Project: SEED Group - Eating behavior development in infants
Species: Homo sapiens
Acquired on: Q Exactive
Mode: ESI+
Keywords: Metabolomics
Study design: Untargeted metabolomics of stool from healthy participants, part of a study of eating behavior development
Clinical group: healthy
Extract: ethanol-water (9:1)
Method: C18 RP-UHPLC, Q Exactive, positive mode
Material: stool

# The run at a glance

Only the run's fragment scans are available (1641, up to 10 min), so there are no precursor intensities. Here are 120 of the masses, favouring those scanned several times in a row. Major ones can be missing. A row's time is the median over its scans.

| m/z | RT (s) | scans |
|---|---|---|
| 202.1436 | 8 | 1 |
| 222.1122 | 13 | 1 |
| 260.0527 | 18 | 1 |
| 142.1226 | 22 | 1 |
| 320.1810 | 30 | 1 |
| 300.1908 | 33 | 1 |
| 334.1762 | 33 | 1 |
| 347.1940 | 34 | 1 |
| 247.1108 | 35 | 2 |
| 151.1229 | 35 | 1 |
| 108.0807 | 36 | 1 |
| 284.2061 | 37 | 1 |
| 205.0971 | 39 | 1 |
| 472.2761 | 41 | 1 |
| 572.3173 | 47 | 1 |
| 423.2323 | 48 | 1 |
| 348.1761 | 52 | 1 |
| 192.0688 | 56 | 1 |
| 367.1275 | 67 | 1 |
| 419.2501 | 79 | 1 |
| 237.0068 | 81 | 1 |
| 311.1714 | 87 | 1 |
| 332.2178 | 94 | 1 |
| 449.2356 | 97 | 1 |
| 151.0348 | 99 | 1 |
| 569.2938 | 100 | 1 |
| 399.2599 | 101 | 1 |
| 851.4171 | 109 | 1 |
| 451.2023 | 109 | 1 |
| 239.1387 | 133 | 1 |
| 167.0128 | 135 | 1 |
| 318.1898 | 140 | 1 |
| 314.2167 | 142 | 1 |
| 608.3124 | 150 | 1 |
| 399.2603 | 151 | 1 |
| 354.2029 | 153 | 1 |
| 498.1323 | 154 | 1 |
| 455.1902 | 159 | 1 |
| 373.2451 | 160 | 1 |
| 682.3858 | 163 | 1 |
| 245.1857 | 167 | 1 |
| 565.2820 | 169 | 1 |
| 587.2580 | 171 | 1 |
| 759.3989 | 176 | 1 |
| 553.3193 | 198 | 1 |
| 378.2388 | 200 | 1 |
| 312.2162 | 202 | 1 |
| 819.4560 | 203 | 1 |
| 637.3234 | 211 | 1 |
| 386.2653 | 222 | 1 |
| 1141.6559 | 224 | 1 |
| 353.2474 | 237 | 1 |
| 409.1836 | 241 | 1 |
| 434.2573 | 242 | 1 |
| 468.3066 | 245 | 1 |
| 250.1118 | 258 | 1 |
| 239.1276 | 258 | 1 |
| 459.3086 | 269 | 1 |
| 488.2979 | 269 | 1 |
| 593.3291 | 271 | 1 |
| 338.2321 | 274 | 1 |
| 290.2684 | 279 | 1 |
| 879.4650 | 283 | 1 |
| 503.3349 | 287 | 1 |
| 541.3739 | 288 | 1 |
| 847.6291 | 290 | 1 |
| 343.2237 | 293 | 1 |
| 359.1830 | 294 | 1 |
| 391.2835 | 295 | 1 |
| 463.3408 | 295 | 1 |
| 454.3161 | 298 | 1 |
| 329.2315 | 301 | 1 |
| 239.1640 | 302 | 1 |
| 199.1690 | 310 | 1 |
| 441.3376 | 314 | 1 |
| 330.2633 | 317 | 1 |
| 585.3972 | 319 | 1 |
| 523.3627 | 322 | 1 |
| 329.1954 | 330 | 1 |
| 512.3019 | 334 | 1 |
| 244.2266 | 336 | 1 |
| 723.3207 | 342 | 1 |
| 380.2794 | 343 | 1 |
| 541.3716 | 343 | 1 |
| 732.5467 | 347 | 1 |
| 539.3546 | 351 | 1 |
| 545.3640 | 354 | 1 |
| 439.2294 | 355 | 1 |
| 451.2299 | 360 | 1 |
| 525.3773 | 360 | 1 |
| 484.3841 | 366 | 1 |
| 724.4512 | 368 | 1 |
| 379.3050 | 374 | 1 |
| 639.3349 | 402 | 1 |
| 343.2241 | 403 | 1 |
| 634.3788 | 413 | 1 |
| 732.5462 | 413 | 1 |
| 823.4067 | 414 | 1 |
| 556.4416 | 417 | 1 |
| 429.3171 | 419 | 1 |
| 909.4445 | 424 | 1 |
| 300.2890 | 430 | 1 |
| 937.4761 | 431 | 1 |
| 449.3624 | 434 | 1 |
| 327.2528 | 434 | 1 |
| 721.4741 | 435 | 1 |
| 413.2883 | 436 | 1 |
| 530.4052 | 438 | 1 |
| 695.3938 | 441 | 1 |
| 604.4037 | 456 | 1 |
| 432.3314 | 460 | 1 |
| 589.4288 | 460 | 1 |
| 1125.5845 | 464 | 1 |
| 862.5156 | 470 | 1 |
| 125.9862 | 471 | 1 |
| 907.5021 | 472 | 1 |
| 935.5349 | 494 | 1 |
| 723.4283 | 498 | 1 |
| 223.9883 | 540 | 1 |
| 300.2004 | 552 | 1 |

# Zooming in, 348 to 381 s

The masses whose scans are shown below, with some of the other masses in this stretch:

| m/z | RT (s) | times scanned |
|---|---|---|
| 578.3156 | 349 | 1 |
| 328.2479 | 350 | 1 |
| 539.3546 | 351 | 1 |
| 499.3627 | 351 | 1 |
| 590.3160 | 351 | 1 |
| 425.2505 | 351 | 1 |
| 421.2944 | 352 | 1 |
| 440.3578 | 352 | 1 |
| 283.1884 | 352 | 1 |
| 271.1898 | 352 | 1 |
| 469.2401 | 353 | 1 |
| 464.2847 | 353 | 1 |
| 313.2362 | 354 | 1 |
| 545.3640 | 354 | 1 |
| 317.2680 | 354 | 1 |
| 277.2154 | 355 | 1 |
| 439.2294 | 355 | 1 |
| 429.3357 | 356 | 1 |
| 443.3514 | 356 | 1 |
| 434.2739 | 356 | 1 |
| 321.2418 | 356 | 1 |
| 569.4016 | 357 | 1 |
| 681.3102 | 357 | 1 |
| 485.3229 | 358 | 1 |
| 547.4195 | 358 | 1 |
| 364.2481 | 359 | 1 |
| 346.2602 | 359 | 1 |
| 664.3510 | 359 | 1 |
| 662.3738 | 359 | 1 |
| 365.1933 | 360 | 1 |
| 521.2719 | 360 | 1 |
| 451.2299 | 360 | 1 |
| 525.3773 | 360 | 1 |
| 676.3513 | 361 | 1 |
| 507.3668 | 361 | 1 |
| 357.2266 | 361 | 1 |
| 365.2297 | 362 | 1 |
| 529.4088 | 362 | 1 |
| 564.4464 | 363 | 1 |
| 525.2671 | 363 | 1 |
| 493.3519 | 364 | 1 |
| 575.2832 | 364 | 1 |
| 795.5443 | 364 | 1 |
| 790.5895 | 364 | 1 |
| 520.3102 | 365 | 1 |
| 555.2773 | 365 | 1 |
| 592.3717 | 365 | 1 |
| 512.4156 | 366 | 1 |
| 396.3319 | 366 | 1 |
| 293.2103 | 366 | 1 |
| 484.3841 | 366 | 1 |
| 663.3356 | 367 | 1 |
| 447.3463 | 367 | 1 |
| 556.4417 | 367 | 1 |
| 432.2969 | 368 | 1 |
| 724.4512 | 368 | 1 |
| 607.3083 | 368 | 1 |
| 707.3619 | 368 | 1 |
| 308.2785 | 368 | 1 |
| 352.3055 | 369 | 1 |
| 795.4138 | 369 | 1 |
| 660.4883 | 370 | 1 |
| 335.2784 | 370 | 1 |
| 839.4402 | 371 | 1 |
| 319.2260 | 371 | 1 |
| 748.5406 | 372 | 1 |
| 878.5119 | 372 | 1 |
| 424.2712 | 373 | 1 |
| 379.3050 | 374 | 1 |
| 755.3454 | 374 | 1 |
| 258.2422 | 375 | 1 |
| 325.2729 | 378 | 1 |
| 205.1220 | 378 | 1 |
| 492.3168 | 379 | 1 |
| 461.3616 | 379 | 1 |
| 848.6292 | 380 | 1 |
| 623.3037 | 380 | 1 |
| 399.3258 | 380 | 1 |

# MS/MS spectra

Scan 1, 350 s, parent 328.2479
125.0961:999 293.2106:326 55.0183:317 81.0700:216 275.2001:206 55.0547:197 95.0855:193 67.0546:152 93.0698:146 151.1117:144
Ion formula C18H34NO4+; adduct and structure open. (p = 1.00).
Fragment ions:
  293.2106 C18H29O3+ (H2O + NH3 lost)
  275.2001 C18H27O2+ (2 H2O + NH3 lost)
  151.1117 C10H15O+ (C8H19NO3 lost)
  125.0961 C8H13O+
  95.0855 C7H11+
  93.0698 C7H9+
  81.0700 C6H9+
  67.0546 C5H7+
  55.0547 C4H7+
  55.0183 C3H3O+

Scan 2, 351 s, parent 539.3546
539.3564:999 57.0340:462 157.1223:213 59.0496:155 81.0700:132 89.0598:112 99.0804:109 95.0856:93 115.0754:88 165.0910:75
[2M+Na]+ of C14H26O4; a weak lead is Mono(2-ethylhexyl) adipate, CCCCC(CC)COC(=O)CCCCC(=O)O or something close to it. Another ion of the same compound would help confirm this. (p = 0.51).
Fragment ions:
  539.3564 C28H52NaO8+ (precursor)
  165.0910 C10H13O2+
  157.1223 C9H17O2+
  115.0754 C6H11O2+
  99.0804 C6H11O+
  95.0856 C7H11+
  81.0700 C6H9+
  59.0496 C3H7O+
  57.0340 C3H5O+

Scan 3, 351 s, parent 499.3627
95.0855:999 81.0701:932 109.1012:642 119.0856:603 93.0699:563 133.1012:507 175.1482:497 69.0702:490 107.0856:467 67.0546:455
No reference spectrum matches. Ranked ion formulas (unconfirmed): C28H51O7+, score 0.85. If right, neutral C28H50O7, [M+H]+. Under C28H51O7+: peaks explained: 175.1482 C13H19+, 133.1012 C10H13+, 119.0856 C9H11+, 109.1012 C8H13+, 107.0856 C8H11+, 95.0855 C7H11+, 93.0699 C7H9+, 81.0701 C6H9+, 69.0702 C5H9+, 67.0546 C5H7+.

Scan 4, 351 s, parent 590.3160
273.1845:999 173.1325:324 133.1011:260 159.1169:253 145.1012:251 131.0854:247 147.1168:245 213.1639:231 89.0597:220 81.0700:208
Likely formula C28H44O12 ([M+NH4]+, ion C28H48NO12+). (p = 0.97).
Fragment ions:
  273.1845 C18H25O2+
  213.1639 C16H21+
  173.1325 C13H17+
  159.1169 C12H15+
  147.1168 C11H15+
  145.1012 C11H13+
  133.1011 C10H13+
  131.0854 C10H11+
  89.0597 C4H9O2+
  81.0700 C6H9+

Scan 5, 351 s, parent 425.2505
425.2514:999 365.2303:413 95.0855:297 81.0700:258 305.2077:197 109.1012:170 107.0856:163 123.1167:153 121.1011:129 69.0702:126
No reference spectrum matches. No formula scored well. Neutral losses: C2H4O2 to 365.2303. Small ions: 123.1167 C9H15+, 121.1011 C9H13+, 109.1012 C8H13+, 107.0856 C8H11+, 95.0855 C7H11+, 81.0700 C6H9+, 69.0702 C5H9+.

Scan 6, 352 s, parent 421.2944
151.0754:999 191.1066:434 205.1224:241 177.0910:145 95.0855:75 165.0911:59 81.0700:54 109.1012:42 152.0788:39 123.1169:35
Ion formula C25H41O5+; adduct and structure open. (p = 0.92).
Fragment ions:
  205.1224 C13H17O2+
  191.1066 C12H15O2+
  177.0910 C11H13O2+
  165.0911 C10H13O2+
  151.0754 C9H11O2+
  109.1012 C8H13+
  95.0855 C7H11+
  81.0700 C6H9+

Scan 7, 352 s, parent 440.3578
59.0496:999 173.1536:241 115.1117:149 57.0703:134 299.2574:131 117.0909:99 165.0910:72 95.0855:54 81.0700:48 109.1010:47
Likely formula C22H46O7 ([M+NH4]+, ion C22H50NO7+). (p = 0.94). Class: Organooxygen compounds.
Fragment ions:
  173.1536 C10H21O2+
  165.0910 C10H13O2+
  117.0909 C6H13O2+
  115.1117 C7H15O+
  109.1010 C8H13+
  95.0855 C7H11+
  81.0700 C6H9+
  59.0496 C3H7O+
  57.0703 C4H9+
Structure candidates for C22H46O7 [M+NH4]+, most likely first:
  CCCCOCC(C)OCC(C)OCC(C)OCC(C)OCC(C)OCC(C)O 0.09
  CCCCOC(C)COC(C)COC(C)COC(C)COC(C)COC(C)CO 0.07
  none of these 0.84

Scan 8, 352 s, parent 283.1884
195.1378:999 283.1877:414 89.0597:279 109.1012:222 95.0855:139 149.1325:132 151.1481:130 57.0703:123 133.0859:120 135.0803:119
Likely formula C16H26O4 ([M+H]+, ion C16H27O4+). (p = 0.93).
Fragment ions:
  283.1877 C16H27O4+ (precursor)
  195.1378 C12H19O2+ (C4H8O2 lost)
  151.1481 C11H19+ (C5H8O4 lost)
  149.1325 C11H17+ (C5H10O4 lost)
  135.0803 C9H11O+ (C7H16O3 lost)
  109.1012 C8H13+ (C8H14O4 lost)
  95.0855 C7H11+ (C9H16O4 lost)
  57.0703 C4H9+

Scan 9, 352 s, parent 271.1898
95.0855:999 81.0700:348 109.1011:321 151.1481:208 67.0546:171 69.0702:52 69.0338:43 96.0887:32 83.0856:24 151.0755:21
Likely formula C15H26O4 ([M+H]+, ion C15H27O4+). (p = 0.90).
Fragment ions:
  151.1481 C11H19+ (C4H8O4 lost)
  109.1011 C8H13+ (C7H14O4 lost)
  95.0855 C7H11+ (C8H16O4 lost)
  81.0700 C6H9+ (C9H18O4 lost)
  69.0702 C5H9+
  69.0338 C4H5O+
  67.0546 C5H7+

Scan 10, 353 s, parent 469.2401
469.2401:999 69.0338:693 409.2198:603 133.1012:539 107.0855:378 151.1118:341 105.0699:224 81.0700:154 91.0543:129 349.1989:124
Likely formula C22H38O9 ([M+Na]+, ion C22H38NaO9+). (p = 0.96).
Fragment ions:
  469.2401 C22H38NaO9+ (precursor)
  409.2198 C20H34NaO7+ (C2H4O2 lost)
  349.1989 C18H30NaO5+ (C4H8O4 lost)
  151.1118 C10H15O+
  133.1012 C10H13+
  107.0855 C8H11+
  105.0699 C8H9+
  91.0543 C7H7+
  81.0700 C6H9+
  69.0338 C4H5O+

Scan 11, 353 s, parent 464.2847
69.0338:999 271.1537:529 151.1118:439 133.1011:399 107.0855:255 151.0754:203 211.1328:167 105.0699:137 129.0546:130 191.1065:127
Appears at about the same time as scan 10, and together they fit one molecule, C22H38O9, as [M+Na]+ there and [M+NH4]+ here. So this ion is probably C22H42NO9+.
Fragment ions:
  271.1537 C14H23O5+ (C8H19NO4 lost)
  211.1328 C12H19O3+
  191.1065 C12H15O2+
  151.1118 C10H15O+
  151.0754 C9H11O2+
  133.1011 C10H13+
  129.0546 C6H9O3+
  107.0855 C8H11+
  105.0699 C8H9+
  69.0338 C4H5O+

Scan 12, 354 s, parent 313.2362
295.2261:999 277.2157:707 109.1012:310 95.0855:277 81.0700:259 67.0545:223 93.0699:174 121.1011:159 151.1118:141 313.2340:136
Ion formula C18H33O4+; adduct and structure open. (p = 1.00).
Fragment ions:
  313.2340 C18H33O4+ (precursor)
  295.2261 C18H31O3+ (H2O lost)
  277.2157 C18H29O2+ (2 H2O lost)
  151.1118 C10H15O+ (C8H18O3 lost)
  121.1011 C9H13+ (C9H20O4 lost)
  109.1012 C8H13+
  95.0855 C7H11+
  93.0699 C7H9+
  81.0700 C6H9+
  67.0545 C5H7+

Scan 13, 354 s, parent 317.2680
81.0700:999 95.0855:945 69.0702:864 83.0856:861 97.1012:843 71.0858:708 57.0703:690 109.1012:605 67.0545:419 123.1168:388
[M+H]+ of C18H36O4. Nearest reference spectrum 9,10-Dihydroxystearic acid, CCCCCCCCC(O)C(O)CCCCCCCC(=O)O; the fit is partial, so an isomer is as likely. Lipid shorthand: FA 18:0;O2. The spectrum does not place double bonds or branches. Belongs to Lipids and lipid-like molecules > Fatty Acyls.
Fragment ions:
  109.1012 C8H13+
  97.1012 C7H13+
  95.0855 C7H11+
  83.0856 C6H11+
  81.0700 C6H9+
  71.0858 C5H11+
  69.0702 C5H9+
  67.0545 C5H7+
  57.0703 C4H9+

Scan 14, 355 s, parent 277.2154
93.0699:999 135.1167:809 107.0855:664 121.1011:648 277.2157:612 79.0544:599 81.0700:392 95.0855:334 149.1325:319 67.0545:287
Ion formula C18H29O2+; adduct and structure open. (p = 1.00). Class: Fatty Acyls.
Fragment ions:
  277.2157 C18H29O2+ (precursor)
  149.1325 C11H17+ (C7H12O2 lost)
  135.1167 C10H15+ (C8H14O2 lost)
  121.1011 C9H13+ (C9H16O2 lost)
  107.0855 C8H11+ (C10H18O2 lost)
  95.0855 C7H11+ (C11H18O2 lost)
  93.0699 C7H9+ (C11H20O2 lost)
  81.0700 C6H9+ (C12H20O2 lost)
  79.0544 C6H7+ (C12H22O2 lost)
  67.0545 C5H7+

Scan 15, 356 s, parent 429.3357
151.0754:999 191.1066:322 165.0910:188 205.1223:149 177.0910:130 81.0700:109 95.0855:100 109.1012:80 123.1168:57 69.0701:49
Ion formula C28H45O3+; adduct and structure open. (p = 0.99). Class: Prenol lipids.
Fragment ions:
  205.1223 C13H17O2+
  191.1066 C12H15O2+
  177.0910 C11H13O2+
  165.0910 C10H13O2+
  151.0754 C9H11O2+
  123.1168 C9H15+
  109.1012 C8H13+
  95.0855 C7H11+
  81.0700 C6H9+
  69.0701 C5H9+
Structure candidates, most likely first:
  13'-Carboxy-gamma-tocopherol, Cc1c(O)cc2c(c1C)OC(C)(CCCC(C)CCCC(C)CCCC(C)C(=O)O)CC2 as [M+H-H2O]+ 0.14
  CC(C)=CCCC(C)=CCCC(C)=CCCC(C)(O)CCc1cc(O)c(C)c(C)c1O as [M+H]+ 0.05
  CC(C)=CCCC(C)=CCCC(C)=CCCC(C)(O)CCc1c(C)c(O)cc(C)c1O as [M+H]+ 0.04
  none of these 0.77

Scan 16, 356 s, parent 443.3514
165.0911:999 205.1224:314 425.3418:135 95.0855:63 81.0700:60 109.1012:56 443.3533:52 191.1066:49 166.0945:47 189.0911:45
Ion formula C29H47O3+; adduct and structure open. (p = 1.00). Class: Prenol lipids.
Fragment ions:
  443.3533 C29H47O3+ (precursor)
  425.3418 C29H45O2+ (H2O lost)
  205.1224 C13H17O2+
  191.1066 C12H15O2+
  189.0911 C12H13O2+
  165.0911 C10H13O2+
  109.1012 C8H13+
  95.0855 C7H11+
  81.0700 C6H9+

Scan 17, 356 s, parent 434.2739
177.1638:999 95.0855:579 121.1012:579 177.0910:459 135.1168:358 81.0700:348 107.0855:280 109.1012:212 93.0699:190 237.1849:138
Likely formula C21H36O8 ([M+NH4]+, ion C21H40NO8+). (p = 0.98). Class: Carboxylic acids and derivatives.
Fragment ions:
  237.1849 C15H25O2+ (C6H15NO6 lost)
  177.1638 C13H21+
  177.0910 C11H13O2+
  135.1168 C10H15+
  121.1012 C9H13+
  109.1012 C8H13+
  107.0855 C8H11+
  95.0855 C7H11+
  93.0699 C7H9+
  81.0700 C6H9+

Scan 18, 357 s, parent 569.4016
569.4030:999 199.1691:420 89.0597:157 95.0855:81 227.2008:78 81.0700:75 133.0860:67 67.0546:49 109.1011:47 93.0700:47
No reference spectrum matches. Ranked ion formulas (unconfirmed): C32H57O8+, score 0.14. Small ions: 133.0860 C6H13O3+, 109.1011 C8H13+, 95.0855 C7H11+, 93.0700 C7H9+, 89.0597 C4H9O2+, 81.0700 C6H9+, 67.0546 C5H7+. Commonly read as 133.0860 (polyethylene glycol unit), 89.0597 (polyethylene glycol unit), though other structures fit.

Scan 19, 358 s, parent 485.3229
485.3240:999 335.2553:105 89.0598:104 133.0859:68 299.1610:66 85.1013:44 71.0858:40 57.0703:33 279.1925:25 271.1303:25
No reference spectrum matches. No formula scored well. Small ions: 133.0859 C6H13O3+, 89.0598 C4H9O2+, 85.1013 C6H13+, 71.0858 C5H11+, 57.0703 C4H9+. Commonly read as 133.0859 (polyethylene glycol unit), 89.0598 (polyethylene glycol unit), though other structures fit.

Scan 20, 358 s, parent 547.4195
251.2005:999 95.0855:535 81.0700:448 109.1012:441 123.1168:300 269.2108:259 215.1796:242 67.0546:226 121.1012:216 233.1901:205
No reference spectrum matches. Ranked ion formulas (unconfirmed): C30H59O8+, score 0.80. If right, neutral C30H58O8, [M+H]+. Under C30H59O8+: assigned ions: 269.2108 C16H29O3+, 251.2005 C16H27O2+, 233.1901 C16H25O+, 215.1796 C16H23+, 123.1168 C9H15+, 121.1012 C9H13+, 109.1012 C8H13+, 95.0855 C7H11+, 81.0700 C6H9+, 67.0546 C5H7+.

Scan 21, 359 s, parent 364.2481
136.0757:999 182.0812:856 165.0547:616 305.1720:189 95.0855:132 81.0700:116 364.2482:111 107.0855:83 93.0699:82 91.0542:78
[M+H]+ of C21H33NO4. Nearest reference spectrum N-Dodecanoyl-L-Tyrosine, CCCCCCCCCCCC(=O)NC(Cc1ccc(O)cc1)C(=O)O; the fit is partial, so an isomer is as likely. Chain, branch and double-bond positions are not determined.
Fragment ions:
  364.2482 C21H34NO4+ (precursor)
  182.0812 C9H12NO3+ (C12H22O lost)
  165.0547 C9H9O3+ (C12H25NO lost)
  136.0757 C8H10NO+
  95.0855 C7H11+
  91.0542 C7H7+
  81.0700 C6H9+

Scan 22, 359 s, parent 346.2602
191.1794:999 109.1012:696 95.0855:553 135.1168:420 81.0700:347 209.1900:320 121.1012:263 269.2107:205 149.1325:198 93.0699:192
Likely formula C18H32O5 ([M+NH4]+, ion C18H36NO5+). (p = 0.94).
Fragment ions:
  269.2107 C16H29O3+ (C2H7NO2 lost)
  209.1900 C14H25O+ (C4H11NO4 lost)
  149.1325 C11H17+
  135.1168 C10H15+
  121.1012 C9H13+
  109.1012 C8H13+
  95.0855 C7H11+
  93.0699 C7H9+
  81.0700 C6H9+

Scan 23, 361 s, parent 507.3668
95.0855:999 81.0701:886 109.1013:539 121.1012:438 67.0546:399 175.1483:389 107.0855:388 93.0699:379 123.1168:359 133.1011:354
Likely formula C30H50O6 ([M+H]+, ion C30H51O6+). (p = 0.70).
Fragment ions:
  175.1483 C13H19+
  133.1011 C10H13+
  123.1168 C9H15+
  121.1012 C9H13+
  109.1013 C8H13+
  107.0855 C8H11+
  95.0855 C7H11+
  93.0699 C7H9+
  81.0701 C6H9+
  67.0546 C5H7+
Structure candidates for C30H50O6 [M+H]+, most likely first:
  CCC=CC(C)C1OC(=O)C=CC=CCC(O)CC(O)C=CC(C)C(O)C(C)CCCCC(O)C1C 0.07
  Levantilide B, CCC(=O)CCCC1OC(=O)C=CC=CCC(O)CC(O)C(C)C(O)C(C)CC(C)=CC(C)CC1C 0.07
  none of these 0.86

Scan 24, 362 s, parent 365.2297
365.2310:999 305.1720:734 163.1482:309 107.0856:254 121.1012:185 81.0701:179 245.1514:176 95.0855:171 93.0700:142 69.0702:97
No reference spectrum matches. No formula scored well. Small ions: 163.1482 C12H19+, 121.1012 C9H13+, 107.0856 C8H11+, 95.0855 C7H11+, 93.0700 C7H9+, 81.0701 C6H9+, 69.0702 C5H9+.

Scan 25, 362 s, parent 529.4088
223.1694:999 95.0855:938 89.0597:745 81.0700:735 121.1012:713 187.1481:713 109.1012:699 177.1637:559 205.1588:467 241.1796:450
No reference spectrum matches. Ranked ion formulas (unconfirmed): C30H57O7+, score 0.85. If right, neutral C30H56O7, [M+H]+. Under C30H57O7+: peaks explained: 241.1796 C14H25O3+, 223.1694 C14H23O2+, 205.1588 C14H21O+, 187.1481 C14H19+, 177.1637 C13H21+, 121.1012 C9H13+, 109.1012 C8H13+, 95.0855 C7H11+, 81.0700 C6H9+.

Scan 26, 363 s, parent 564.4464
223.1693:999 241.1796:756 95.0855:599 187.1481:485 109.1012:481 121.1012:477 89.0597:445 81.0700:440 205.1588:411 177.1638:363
Best ion formula, uncertain: C30H62NO8+. This spectrum alone may not be enough to confirm it. (p = 0.65).
Fragment ions:
  241.1796 C14H25O3+
  223.1693 C14H23O2+
  205.1588 C14H21O+
  187.1481 C14H19+
  177.1638 C13H21+
  121.1012 C9H13+
  109.1012 C8H13+
  95.0855 C7H11+
  81.0700 C6H9+
Structure candidates for C30H58O8 [M+NH4]+, most likely first:
  bis(2,3-dihydroxypropyl) tetracosanedioate, O=C(CCCCCCCCCCCCCCCCCCCCCCC(=O)OCC(O)CO)OCC(O)CO 0.19
  none of these 0.81

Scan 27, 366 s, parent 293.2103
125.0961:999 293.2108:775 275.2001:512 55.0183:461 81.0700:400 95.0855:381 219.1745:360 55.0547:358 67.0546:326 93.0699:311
Lipid FA 18:3;O2 (C18H30O4, [M+H-H2O]+), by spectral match. The places of the oxygens and of any double bond are not determined. Compound class: fatty acid.
Fragment ions:
  293.2108 C18H29O3+ (precursor)
  275.2001 C18H27O2+ (H2O lost)
  125.0961 C8H13O+ (C10H16O2 lost)
  95.0855 C7H11+ (C11H18O3 lost)
  93.0699 C7H9+
  81.0700 C6H9+
  67.0546 C5H7+
  55.0547 C4H7+
  55.0183 C3H3O+

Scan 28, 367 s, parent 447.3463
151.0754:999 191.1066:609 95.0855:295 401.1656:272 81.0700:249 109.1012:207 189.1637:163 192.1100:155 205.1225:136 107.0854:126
Likely formula C28H46O4 ([M+H]+, ion C28H47O4+). (p = 0.82). Class: Prenol lipids.
Fragment ions:
  205.1225 C13H17O2+
  191.1066 C12H15O2+
  189.1637 C14H21+
  151.0754 C9H11O2+
  109.1012 C8H13+
  107.0854 C8H11+
  95.0855 C7H11+
  81.0700 C6H9+

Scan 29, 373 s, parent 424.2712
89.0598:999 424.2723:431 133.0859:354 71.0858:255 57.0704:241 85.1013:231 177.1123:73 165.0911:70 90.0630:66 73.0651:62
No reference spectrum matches. Ranked ion formulas (unconfirmed): C20H42NO6S+, score 0.17. Small ions: 133.0859 C6H13O3+, 89.0598 C4H9O2+, 85.1013 C6H13+, 73.0651 C4H9O+, 71.0858 C5H11+, 57.0704 C4H9+. Commonly read as 133.0859 (polyethylene glycol unit), 89.0598 (polyethylene glycol unit), though other structures fit.

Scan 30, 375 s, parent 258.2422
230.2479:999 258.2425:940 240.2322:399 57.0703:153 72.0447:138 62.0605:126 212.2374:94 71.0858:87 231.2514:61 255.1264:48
Likely formula C15H31NO2 ([M+H]+, ion C15H32NO2+). (p = 0.93). Class: Carboxylic acids and derivatives.
Fragment ions:
  258.2425 C15H32NO2+ (precursor)
  240.2322 C15H30NO+ (H2O lost)
  230.2479 C14H32NO+ (CO lost)
  212.2374 C14H30N+ (CH2O2 lost)
  72.0447 C3H6NO+ (C12H26O lost)
  71.0858 C5H11+ (C10H21NO2 lost)
  62.0605 C2H8NO+ (C13H24O lost)
  57.0703 C4H9+
Structure candidates for C15H31NO2 [M+H]+, most likely first:
  CCCCCCCCCCCCN(C=O)CCO (in silico) 0.20
  none of these 0.80

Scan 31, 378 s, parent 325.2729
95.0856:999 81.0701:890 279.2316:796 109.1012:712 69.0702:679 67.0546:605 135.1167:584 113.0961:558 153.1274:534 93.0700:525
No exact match. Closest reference: FA 18:2;O ([M+H]+ 297.2424), shifted by +28.0313 (+C2H4). (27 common, 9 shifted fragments) Ion C20H37O3+, neutral C20H36O3. Reads as C2H4 more (chain two carbons longer, or two methyls). Treat the relationship as a lead only.
Fragment ions:
  279.2316 C18H31O2+ (C2H6O lost)
  153.1274 C10H17O+ (C10H20O2 lost)
  135.1167 C10H15+ (C10H22O3 lost)
  113.0961 C7H13O+
  109.1012 C8H13+
  95.0856 C7H11+
  93.0700 C7H9+
  81.0701 C6H9+
  69.0702 C5H9+
  67.0546 C5H7+

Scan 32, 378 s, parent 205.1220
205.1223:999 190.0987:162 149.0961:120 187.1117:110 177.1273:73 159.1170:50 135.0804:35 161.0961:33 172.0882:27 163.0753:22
Ion formula C13H17O2+; adduct and structure open. (p = 1.00).
Fragment ions:
  205.1223 C13H17O2+ (precursor)
  190.0987 C12H14O2+•
  187.1117 C13H15O+ (H2O lost)
  177.1273 C12H17O+ (CO lost)
  172.0882 C12H12O+•
  163.0753 C10H11O2+ (C3H6 lost)
  161.0961 C11H13O+ (C2H4O lost)
  159.1170 C12H15+ (CH2O2 lost)
  149.0961 C10H13O+ (C3H4O lost)
  135.0804 C9H11O+ (C4H6O lost)

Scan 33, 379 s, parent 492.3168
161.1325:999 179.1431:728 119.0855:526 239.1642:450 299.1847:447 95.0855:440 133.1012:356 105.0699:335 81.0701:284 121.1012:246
Likely formula C24H42O9 ([M+NH4]+, ion C24H46NO9+). (p = 0.96).
Fragment ions:
  299.1847 C16H27O5+ (C8H19NO4 lost)
  239.1642 C14H23O3+
  179.1431 C12H19O+
  161.1325 C12H17+
  133.1012 C10H13+
  121.1012 C9H13+
  119.0855 C9H11+
  105.0699 C8H9+
  95.0855 C7H11+
  81.0701 C6H9+

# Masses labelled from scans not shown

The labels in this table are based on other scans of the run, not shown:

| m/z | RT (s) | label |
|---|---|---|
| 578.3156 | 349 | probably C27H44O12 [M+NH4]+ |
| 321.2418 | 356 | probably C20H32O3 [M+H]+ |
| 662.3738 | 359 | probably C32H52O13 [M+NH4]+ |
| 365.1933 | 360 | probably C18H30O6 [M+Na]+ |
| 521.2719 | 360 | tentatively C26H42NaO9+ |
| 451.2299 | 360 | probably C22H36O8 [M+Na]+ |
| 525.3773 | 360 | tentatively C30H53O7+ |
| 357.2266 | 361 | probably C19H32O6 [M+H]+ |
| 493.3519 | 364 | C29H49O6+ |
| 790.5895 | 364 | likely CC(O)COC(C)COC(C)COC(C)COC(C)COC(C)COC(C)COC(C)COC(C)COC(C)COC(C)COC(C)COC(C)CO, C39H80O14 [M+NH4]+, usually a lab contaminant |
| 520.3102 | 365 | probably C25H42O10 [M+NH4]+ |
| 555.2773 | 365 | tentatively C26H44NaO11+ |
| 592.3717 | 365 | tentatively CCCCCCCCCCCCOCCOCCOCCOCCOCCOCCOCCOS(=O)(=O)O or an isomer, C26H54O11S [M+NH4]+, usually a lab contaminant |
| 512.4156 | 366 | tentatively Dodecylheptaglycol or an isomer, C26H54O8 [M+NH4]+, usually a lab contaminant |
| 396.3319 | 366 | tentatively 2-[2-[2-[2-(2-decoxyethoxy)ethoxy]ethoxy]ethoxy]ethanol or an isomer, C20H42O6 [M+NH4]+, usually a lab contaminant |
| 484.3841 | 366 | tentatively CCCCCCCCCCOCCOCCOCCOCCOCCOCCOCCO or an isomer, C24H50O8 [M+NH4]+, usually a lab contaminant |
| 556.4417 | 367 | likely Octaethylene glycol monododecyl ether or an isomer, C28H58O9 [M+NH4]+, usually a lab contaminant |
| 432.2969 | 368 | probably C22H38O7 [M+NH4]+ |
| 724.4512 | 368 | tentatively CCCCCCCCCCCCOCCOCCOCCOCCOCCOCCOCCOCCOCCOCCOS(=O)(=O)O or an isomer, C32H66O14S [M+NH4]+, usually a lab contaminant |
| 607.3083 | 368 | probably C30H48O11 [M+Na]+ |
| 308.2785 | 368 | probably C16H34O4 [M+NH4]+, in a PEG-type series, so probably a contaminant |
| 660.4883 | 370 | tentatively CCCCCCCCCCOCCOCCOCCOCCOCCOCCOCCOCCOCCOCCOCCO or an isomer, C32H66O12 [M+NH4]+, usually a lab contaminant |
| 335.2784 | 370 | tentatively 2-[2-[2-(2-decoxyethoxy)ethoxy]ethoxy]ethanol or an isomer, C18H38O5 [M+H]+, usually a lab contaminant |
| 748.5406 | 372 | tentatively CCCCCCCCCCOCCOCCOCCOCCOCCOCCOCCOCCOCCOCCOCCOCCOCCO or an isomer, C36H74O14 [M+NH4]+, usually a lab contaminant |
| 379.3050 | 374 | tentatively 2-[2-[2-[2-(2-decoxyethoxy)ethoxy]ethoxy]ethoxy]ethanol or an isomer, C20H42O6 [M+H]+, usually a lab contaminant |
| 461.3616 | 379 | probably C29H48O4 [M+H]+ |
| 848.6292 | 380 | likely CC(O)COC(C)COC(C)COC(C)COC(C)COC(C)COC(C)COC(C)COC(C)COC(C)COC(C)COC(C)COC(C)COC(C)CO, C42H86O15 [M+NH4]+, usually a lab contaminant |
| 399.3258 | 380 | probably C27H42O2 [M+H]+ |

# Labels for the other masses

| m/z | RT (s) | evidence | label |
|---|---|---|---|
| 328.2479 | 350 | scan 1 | C18H34NO4+ |
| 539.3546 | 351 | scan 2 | tentatively Mono(2-ethylhexyl) adipate or an isomer, C14H26O4 [2M+Na]+, usually a lab contaminant |
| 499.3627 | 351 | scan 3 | not assigned |
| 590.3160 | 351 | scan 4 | probably C28H44O12 [M+NH4]+ |
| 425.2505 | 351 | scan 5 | not assigned |
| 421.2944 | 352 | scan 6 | C25H41O5+ |
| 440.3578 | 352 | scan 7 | probably C22H46O7 [M+NH4]+, in a PEG-type series, so probably a contaminant |
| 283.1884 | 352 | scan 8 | probably C16H26O4 [M+H]+ |
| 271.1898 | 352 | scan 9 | probably C15H26O4 [M+H]+ |
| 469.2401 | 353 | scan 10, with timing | probably [M+Na]+ of the molecule that gives 464.2847 (C22H38O9) |
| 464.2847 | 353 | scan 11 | probably C22H38O9 [M+NH4]+ |
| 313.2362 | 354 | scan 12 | C18H33O4+ |
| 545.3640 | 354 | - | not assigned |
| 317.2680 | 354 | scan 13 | tentatively 9,10-Dihydroxystearic acid or an isomer, C18H36O4 [M+H]+ |
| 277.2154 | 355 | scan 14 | C18H29O2+ |
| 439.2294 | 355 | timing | probably [M+Na]+ of the molecule that gives 434.2739 (C21H36O8) |
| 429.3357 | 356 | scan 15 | C28H45O3+ |
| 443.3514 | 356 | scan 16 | C29H47O3+ |
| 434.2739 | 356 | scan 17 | probably C21H36O8 [M+NH4]+ |
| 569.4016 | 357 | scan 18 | not assigned |
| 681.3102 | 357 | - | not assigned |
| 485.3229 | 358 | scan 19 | not assigned |
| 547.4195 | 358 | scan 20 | not assigned |
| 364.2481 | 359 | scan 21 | tentatively N-Dodecanoyl-L-Tyrosine or an isomer, C21H33NO4 [M+H]+ |
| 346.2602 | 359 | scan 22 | probably C18H32O5 [M+NH4]+ |
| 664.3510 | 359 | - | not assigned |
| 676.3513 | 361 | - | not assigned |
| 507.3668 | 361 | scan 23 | probably C30H50O6 [M+H]+ |
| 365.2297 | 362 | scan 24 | not assigned |
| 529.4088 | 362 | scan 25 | not assigned |
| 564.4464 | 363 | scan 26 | tentatively C30H62NO8+ |
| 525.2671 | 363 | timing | probably [M+Na]+ of the molecule that gives 520.3102 (C25H42O10) |
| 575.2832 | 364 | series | probably a PEG-type polymer or detergent, one of a series with steps of C2H4O |
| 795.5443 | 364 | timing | probably [M+Na]+ of the molecule that gives 790.5895 (C39H80O14), usually a lab contaminant |
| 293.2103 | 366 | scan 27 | putatively FA 18:3;O2, C18H30O4 [M+H-H2O]+ |
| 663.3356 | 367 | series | probably a PEG-type polymer or detergent, one of a series with steps of C2H4O |
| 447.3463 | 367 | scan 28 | probably C28H46O4 [M+H]+ |
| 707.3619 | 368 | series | probably a PEG-type polymer or detergent, one of a series with steps of C2H4O |
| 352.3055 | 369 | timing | probably [M+NH4]+ of the molecule that gives 335.2784 (C18H38O5), usually a lab contaminant |
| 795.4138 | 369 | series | probably a PEG-type polymer or detergent, one of a series with steps of C2H4O |
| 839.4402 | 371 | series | probably a PEG-type polymer or detergent, one of a series with steps of C2H4O |
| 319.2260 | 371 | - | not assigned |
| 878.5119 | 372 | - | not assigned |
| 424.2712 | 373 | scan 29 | not assigned |
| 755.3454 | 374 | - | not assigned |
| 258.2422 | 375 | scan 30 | probably C15H31NO2 [M+H]+ |
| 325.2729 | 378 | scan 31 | probably C20H36O3 [M+H]+ |
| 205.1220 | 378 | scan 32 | C13H17O2+ |
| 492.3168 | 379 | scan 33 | probably C24H42O9 [M+NH4]+ |
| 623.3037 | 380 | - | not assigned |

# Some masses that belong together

- At 353 s, 2 masses probably come from one molecule, C22H38O9: 464.2847 [M+NH4]+ and 469.2401 [M+Na]+.
- At 356 s, 2 masses probably come from one molecule, C21H36O8: 434.2739 [M+NH4]+ and 439.2294 [M+Na]+.
- At 364 s, 2 masses probably come from one molecule, likely CC(O)COC(C)COC(C)COC(C)COC(C)COC(C)COC(C)COC(C)COC(C)COC(C)COC(C)COC(C)COC(C)CO (C39H80O14), usually a lab contaminant: 790.5895 [M+NH4]+ and 795.5443 [M+Na]+.
- At 365 s, 2 masses probably come from one molecule, C25H42O10: 520.3102 [M+NH4]+ and 525.2671 [M+Na]+.
- At 370 s, 2 masses probably come from one molecule, tentatively 2-[2-[2-(2-decoxyethoxy)ethoxy]ethoxy]ethanol or an isomer (C18H38O5), usually a lab contaminant: 335.2784 [M+H]+ and 352.3055 [M+NH4]+.